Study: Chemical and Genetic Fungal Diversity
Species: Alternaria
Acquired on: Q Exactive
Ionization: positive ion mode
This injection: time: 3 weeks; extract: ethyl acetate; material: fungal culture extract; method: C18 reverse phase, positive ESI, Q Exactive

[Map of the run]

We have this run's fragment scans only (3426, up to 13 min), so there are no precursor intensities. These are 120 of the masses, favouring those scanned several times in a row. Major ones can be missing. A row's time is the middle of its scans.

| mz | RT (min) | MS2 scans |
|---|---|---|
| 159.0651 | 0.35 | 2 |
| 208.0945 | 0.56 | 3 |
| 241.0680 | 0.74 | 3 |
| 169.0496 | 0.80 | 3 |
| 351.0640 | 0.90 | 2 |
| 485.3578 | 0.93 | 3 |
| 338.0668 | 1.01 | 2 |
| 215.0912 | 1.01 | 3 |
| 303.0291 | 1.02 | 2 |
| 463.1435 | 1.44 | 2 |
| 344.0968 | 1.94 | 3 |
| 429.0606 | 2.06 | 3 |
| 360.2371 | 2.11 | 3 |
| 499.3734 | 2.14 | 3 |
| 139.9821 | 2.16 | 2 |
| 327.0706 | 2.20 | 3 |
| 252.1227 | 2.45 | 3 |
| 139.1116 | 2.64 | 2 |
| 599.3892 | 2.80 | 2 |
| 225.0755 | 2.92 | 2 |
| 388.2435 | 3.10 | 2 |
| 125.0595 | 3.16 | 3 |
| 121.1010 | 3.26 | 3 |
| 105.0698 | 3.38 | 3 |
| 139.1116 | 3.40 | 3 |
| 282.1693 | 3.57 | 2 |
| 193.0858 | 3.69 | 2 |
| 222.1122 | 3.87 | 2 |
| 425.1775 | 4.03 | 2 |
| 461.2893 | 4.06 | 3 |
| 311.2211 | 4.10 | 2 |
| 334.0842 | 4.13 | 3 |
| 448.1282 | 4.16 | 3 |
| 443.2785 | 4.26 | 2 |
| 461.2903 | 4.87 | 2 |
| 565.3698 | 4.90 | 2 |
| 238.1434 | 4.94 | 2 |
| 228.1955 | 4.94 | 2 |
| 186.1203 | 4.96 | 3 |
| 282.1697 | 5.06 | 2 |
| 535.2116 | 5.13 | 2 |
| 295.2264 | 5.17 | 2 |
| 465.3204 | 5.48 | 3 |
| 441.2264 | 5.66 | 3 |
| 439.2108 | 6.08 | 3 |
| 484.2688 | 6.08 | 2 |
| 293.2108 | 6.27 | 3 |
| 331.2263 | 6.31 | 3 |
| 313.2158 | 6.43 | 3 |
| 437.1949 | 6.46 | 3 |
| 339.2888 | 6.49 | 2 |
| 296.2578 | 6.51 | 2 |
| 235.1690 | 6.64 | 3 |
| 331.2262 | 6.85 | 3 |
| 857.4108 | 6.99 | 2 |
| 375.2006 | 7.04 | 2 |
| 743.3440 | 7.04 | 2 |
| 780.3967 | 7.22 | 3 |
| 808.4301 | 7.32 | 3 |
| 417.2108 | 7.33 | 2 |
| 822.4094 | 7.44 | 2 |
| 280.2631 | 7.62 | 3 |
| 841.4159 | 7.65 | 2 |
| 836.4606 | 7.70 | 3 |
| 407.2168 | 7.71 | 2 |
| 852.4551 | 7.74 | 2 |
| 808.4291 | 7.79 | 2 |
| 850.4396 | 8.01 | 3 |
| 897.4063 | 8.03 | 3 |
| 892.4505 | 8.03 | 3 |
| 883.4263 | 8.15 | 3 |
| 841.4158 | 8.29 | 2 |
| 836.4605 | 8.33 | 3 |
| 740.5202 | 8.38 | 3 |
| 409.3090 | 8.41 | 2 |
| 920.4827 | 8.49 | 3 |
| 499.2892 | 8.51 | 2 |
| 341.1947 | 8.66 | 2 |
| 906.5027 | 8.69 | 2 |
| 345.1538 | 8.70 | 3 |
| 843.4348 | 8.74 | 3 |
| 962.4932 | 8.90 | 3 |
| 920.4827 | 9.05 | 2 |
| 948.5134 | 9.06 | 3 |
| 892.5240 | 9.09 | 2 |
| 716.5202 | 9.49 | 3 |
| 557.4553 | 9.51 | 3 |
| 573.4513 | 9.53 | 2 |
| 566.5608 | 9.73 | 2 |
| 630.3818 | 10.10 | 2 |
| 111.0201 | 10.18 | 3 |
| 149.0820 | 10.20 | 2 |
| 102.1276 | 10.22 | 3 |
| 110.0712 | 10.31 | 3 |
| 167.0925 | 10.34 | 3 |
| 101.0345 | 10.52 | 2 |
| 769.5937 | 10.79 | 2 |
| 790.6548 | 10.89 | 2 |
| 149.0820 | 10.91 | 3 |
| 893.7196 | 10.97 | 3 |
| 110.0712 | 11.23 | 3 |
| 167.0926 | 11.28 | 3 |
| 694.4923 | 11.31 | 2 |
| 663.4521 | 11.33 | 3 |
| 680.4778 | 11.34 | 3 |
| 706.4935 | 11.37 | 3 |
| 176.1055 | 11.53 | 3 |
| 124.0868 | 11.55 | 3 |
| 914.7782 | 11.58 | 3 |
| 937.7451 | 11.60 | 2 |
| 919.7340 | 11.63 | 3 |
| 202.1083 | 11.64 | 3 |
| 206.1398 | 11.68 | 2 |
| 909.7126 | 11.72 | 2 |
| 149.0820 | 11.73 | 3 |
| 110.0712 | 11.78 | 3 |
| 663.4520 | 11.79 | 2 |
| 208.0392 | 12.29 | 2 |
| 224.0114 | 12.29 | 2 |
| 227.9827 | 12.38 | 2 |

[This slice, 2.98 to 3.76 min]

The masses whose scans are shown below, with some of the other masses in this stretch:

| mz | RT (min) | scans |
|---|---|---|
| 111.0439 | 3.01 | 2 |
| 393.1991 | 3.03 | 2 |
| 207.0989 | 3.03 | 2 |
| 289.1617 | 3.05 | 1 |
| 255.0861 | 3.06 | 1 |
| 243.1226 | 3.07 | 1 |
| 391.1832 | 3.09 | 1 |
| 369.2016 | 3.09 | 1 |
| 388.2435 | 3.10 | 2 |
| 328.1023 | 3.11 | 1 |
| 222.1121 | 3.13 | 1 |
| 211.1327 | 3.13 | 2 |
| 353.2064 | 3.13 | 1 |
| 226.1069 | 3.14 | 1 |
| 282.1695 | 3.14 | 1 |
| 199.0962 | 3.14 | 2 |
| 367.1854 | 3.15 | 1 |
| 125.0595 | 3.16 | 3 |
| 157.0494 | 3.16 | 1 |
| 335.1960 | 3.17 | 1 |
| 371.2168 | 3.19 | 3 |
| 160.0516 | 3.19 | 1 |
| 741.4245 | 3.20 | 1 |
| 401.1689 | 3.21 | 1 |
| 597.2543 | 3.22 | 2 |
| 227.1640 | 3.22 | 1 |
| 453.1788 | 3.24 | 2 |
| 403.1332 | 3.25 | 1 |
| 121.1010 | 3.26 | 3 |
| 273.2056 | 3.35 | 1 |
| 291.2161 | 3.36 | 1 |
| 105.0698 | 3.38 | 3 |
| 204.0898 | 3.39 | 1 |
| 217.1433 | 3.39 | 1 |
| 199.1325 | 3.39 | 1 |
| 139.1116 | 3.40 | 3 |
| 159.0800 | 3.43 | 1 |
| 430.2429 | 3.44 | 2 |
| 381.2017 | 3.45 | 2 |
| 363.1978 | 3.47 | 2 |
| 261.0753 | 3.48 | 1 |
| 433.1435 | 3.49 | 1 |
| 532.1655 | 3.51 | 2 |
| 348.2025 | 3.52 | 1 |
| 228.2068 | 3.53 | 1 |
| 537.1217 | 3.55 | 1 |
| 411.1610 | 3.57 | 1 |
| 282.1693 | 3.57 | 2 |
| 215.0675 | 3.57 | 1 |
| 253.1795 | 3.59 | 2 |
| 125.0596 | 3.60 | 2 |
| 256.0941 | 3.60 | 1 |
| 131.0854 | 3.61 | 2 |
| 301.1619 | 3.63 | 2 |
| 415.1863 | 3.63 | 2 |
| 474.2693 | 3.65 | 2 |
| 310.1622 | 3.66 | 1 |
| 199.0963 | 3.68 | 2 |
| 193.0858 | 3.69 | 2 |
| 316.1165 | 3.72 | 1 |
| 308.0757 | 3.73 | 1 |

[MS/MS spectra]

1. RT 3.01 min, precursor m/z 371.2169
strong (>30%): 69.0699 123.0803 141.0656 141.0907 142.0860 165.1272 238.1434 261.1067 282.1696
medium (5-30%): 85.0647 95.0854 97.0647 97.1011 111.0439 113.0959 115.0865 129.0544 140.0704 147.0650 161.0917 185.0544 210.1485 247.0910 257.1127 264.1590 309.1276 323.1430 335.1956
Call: Neutral losses: 2 H2O to 335.1956. Tentative composition C18H31N2O6+. Another ion of the same compound would help confirm this.

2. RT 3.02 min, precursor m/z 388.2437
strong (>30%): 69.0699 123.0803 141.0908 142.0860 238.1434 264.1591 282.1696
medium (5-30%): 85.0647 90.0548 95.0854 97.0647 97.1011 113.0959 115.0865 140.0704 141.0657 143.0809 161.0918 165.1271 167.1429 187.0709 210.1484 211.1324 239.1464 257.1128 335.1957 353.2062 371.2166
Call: C18H34N3O6+; most likely C18H30N2O6 as [M+NH4]+. No structure assigned.

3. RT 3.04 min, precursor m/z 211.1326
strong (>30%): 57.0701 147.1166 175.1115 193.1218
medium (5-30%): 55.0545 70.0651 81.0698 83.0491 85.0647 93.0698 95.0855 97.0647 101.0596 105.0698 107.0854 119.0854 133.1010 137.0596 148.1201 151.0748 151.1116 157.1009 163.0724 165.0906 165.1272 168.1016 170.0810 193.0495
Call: Neutral losses: H2O to 193.1218, 2 H2O to 175.1115, CH2O2 to 165.1272, CH2O2 + H2O to 147.1166. By mass alone: 165.1272 C11H17O+, 147.1166 C11H15+, 133.1010 C10H13+, 105.0698 C8H9+, 57.0701 C4H9+. No confident formula. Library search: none.

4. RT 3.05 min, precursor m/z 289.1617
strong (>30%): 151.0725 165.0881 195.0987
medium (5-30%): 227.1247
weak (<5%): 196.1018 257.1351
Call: [M+H]+ of C10H20N6O4; best candidate, uncertain: COCN(CO)c1nc(N)nc(N(COC)COC)n1. Class: Organooxygen compounds.
Structure candidates for C10H20N6O4 [M+H]+, most likely first: COCN(CO)c1nc(N)nc(N(COC)COC)n1 (0.50); COCNc1nc(NCOC)nc(N(CO)COC)n1 (0.13); not listed (0.37)

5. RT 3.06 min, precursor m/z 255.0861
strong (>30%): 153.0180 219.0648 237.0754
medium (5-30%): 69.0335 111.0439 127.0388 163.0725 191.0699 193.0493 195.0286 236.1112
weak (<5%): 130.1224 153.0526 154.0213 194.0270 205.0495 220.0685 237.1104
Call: Assigned product ions: 237.0754 C12H13O5+, 219.0648 C12H11O4+, 153.0180 C7H5O4+, 69.0335 C4H5O+. C12H15O6+; most likely C12H14O6 as [M+H]+. No structure assigned.
Structure candidates for C12H14O6 [M+H]+, most likely first: CC(O)CC1(O)CC(=O)c2c(O)cc(O)cc2O1 (in silico) (0.13); not listed (0.87)

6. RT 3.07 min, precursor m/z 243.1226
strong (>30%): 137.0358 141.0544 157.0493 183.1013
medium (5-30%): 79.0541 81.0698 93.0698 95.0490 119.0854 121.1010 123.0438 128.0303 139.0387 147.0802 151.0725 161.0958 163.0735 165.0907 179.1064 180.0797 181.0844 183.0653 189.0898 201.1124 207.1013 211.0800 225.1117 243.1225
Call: C12H19O5+; most likely C12H18O5 as [M+H]+. No structure assigned.

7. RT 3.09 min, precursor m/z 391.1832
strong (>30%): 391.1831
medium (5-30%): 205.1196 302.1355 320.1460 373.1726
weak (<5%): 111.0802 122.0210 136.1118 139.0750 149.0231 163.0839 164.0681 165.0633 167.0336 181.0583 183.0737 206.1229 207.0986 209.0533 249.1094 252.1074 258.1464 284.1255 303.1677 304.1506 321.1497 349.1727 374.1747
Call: Assigned product ions: 320.1460 C15H23NNaO5+, 205.1196 C11H18NaO2+. C18H28N2NaO6+; most likely C18H28N2O6 as [M+Na]+. No structure assigned.

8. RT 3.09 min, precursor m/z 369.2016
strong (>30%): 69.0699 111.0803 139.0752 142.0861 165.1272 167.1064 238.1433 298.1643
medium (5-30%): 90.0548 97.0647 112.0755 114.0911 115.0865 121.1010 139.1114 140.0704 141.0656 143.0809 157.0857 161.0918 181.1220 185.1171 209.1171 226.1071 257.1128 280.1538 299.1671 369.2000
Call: Comes out with scan 7, and together they fit one molecule, C18H28N2O6, as [M+Na]+ there and [M+H]+ here. So this ion is probably C18H29N2O6+.

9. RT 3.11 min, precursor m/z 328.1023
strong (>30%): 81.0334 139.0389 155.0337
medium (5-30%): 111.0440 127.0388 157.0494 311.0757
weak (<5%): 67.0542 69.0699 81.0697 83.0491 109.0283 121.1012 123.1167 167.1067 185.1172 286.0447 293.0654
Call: Fragments: 139.0389 C7H7O3+, 81.0334 C5H5O+. Ion formula C14H18NO8+; adduct and structure open.

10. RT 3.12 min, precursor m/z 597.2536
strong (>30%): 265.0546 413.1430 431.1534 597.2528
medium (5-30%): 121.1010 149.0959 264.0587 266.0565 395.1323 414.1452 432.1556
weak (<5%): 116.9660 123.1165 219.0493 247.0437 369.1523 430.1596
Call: By mass alone: 149.0959 C10H13O+, 121.1010 C9H13+. No confident formula. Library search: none.

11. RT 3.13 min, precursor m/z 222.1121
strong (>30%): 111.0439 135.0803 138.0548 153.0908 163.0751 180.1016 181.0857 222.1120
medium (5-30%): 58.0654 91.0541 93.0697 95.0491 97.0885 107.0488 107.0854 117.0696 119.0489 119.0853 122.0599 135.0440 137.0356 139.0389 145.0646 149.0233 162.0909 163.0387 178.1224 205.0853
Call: Fragments: 181.0857 C10H13O3+, 153.0908 C9H13O2+. Ion formula C12H16NO3+; adduct and structure open.

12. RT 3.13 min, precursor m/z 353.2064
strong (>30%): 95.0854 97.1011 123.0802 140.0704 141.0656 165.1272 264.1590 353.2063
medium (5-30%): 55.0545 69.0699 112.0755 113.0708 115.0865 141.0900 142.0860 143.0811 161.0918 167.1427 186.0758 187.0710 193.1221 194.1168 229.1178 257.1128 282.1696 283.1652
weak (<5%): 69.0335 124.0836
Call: Comes out with scan 2, and together they fit one molecule, C18H30N2O6, as [M+NH4]+ there and [M+H-H2O]+ here. That would make the ion C18H29N2O5+.

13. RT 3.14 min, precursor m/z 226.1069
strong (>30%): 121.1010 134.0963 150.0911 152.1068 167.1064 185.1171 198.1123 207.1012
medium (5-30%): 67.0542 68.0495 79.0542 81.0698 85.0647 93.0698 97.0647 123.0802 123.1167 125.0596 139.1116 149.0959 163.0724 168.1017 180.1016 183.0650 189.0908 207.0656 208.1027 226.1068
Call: Ion formula C11H16NO4+; adduct and structure open.

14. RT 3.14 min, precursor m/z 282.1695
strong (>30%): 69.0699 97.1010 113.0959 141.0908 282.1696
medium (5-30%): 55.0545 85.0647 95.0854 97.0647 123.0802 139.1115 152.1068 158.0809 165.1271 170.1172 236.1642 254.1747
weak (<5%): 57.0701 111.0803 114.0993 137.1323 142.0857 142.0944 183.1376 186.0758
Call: Ion formula C15H24NO4+; adduct and structure open.

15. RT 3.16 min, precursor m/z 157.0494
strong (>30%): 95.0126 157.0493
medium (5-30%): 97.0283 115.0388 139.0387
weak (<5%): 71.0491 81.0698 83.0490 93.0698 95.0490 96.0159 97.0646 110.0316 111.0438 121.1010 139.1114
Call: C7H9O4+; most likely C7H8O4 as [M+H]+. No structure assigned.

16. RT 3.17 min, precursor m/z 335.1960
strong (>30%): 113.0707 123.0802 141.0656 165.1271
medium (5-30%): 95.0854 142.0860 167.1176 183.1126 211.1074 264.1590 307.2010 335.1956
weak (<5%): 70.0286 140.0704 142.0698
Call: Elutes with scan 2, and the two masses fit one molecule, C18H30N2O6, as [M+NH4]+ there and [M+H-2H2O]+ here. So this ion is probably C18H27N2O4+.

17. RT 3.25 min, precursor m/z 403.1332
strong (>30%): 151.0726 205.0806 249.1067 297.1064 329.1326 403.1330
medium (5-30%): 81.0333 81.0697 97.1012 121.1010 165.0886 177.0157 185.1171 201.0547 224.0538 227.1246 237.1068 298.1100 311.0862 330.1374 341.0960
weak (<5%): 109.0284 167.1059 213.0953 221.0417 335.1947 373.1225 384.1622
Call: Neutral losses: C2H2O3 to 329.1326. By mass alone: 121.1010 C9H13+, 97.1012 C7H13+, 81.0697 C6H9+, 81.0333 C5H5O+. No confident formula. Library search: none.

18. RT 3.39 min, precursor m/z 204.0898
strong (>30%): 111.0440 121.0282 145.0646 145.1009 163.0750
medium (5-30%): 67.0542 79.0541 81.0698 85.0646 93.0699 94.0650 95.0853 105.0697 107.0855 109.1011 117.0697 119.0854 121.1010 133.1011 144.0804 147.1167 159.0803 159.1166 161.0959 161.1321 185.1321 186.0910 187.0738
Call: By mass alone: 144.0804 C10H10N+, 95.0853 C7H11+, 93.0699 C7H9+, 85.0646 C5H9O+, 81.0698 C6H9+. No confident formula. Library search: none.

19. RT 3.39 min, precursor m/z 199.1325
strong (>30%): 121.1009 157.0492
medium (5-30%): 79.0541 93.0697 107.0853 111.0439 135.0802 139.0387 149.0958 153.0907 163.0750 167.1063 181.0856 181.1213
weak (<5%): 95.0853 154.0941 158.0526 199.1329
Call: Neutral losses: C2H6O to 153.0907. C11H19O3+; most likely C11H18O3 as [M+H]+. No structure assigned.

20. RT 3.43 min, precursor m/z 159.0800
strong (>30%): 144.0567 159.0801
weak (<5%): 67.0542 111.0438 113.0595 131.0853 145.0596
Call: C11H11O+; most likely C11H10O as [M+H]+. No structure assigned.

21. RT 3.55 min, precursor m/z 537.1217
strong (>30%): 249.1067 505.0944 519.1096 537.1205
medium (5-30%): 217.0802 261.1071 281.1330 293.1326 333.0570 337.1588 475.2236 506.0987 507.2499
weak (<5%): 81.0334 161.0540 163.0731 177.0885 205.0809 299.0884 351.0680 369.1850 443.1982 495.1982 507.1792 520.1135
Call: Tentative composition C22H26NaO14+. Another ion of the same compound would help confirm this.

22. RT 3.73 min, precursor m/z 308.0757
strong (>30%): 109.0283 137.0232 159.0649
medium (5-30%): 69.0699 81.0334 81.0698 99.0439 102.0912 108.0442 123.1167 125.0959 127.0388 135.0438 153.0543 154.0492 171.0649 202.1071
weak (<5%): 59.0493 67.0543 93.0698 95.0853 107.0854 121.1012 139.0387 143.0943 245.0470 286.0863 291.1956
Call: Tentative composition C14H14NO7+.

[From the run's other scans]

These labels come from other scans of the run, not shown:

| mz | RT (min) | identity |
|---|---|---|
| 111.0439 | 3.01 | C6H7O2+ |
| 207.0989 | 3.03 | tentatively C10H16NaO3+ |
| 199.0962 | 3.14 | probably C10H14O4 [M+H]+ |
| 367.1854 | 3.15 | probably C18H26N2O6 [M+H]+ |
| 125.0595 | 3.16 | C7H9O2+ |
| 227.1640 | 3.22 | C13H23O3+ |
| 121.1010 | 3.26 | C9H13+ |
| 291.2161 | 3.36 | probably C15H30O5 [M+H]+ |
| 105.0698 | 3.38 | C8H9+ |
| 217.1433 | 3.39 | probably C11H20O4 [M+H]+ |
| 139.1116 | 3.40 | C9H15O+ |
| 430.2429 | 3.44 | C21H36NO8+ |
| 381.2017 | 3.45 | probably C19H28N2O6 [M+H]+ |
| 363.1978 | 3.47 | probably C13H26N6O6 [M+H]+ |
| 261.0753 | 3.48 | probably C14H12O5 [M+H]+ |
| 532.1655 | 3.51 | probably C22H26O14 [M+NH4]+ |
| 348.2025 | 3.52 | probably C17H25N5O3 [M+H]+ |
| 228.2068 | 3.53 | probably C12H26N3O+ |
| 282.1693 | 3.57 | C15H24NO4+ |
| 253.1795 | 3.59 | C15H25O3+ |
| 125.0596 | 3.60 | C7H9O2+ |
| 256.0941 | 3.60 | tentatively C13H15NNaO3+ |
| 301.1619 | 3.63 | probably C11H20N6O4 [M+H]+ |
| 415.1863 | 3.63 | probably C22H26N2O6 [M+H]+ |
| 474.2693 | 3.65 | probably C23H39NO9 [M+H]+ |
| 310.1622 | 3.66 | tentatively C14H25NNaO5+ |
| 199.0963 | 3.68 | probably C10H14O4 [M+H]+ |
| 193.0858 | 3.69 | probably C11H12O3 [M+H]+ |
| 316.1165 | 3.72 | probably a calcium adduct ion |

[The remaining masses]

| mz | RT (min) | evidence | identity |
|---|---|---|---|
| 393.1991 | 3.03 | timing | probably [M+Na]+ of the molecule that gives 388.2435 (C18H30N2O6) |
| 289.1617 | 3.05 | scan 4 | tentatively COCN(CO)c1nc(N)nc(N(COC)COC)n1, C10H20N6O4 [M+H]+, usually a lab contaminant |
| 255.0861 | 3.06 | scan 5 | probably C12H14O6 [M+H]+ |
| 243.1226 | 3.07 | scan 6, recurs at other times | probably C12H18O5 [M+H]+ (perhaps background, or a peak's tail) |
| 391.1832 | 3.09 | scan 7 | probably C18H28N2O6 [M+Na]+ |
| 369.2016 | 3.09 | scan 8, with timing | probably [M+H]+ of the molecule that gives 391.1832 (C18H28N2O6) |
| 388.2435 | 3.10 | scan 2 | probably C18H30N2O6 [M+NH4]+ |
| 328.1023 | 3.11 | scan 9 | C14H18NO8+ |
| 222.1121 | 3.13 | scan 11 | C12H16NO3+ |
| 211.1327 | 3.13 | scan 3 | unknown |
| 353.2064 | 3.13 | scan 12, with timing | probably [M+H-H2O]+ of the molecule that gives 388.2435 (C18H30N2O6) |
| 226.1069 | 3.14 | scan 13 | C11H16NO4+ |
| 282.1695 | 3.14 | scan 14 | C15H24NO4+ |
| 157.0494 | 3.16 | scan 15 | probably C7H8O4 [M+H]+ |
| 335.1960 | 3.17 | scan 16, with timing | probably [M+H-2H2O]+ of the molecule that gives 388.2435 (C18H30N2O6) |
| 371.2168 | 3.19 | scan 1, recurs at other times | tentatively C18H31N2O6+ (perhaps background, or a peak's tail) |
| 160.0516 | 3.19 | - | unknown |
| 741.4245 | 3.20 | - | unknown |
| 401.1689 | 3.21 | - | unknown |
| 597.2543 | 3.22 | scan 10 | unknown |
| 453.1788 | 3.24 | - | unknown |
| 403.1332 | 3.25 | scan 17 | unknown |
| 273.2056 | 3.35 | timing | probably [M+H-H2O]+ of the molecule that gives 291.2161 (C15H30O5) |
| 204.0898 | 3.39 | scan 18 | unknown |
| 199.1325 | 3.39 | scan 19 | probably C11H18O3 [M+H]+ |
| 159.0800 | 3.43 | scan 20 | probably C11H10O [M+H]+ |
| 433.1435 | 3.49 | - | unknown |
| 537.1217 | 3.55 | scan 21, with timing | probably [M+Na]+ of the molecule that gives 532.1655 (C22H26O14) |
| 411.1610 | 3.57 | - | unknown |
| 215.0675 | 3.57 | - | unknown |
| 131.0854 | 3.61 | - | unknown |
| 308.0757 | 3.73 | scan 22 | tentatively C14H14NO7+ |

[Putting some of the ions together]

- At 3.09 min, 2 masses probably come from one molecule, C18H28N2O6: 391.1832 [M+Na]+ and 369.2016 [M+H]+.
- At 3.10 min, 4 masses probably come from one molecule, C18H30N2O6: 388.2435 [M+NH4]+, 393.1991 [M+Na]+, 353.2064 [M+H-H2O]+ and 335.1960 [M+H-2H2O]+.
- At 3.36 min, 2 masses probably come from one molecule, C15H30O5: 291.2161 [M+H]+ and 273.2056 [M+H-H2O]+.
- At 3.51 min, 2 masses probably come from one molecule, C22H26O14: 532.1655 [M+NH4]+ and 537.1217 [M+Na]+.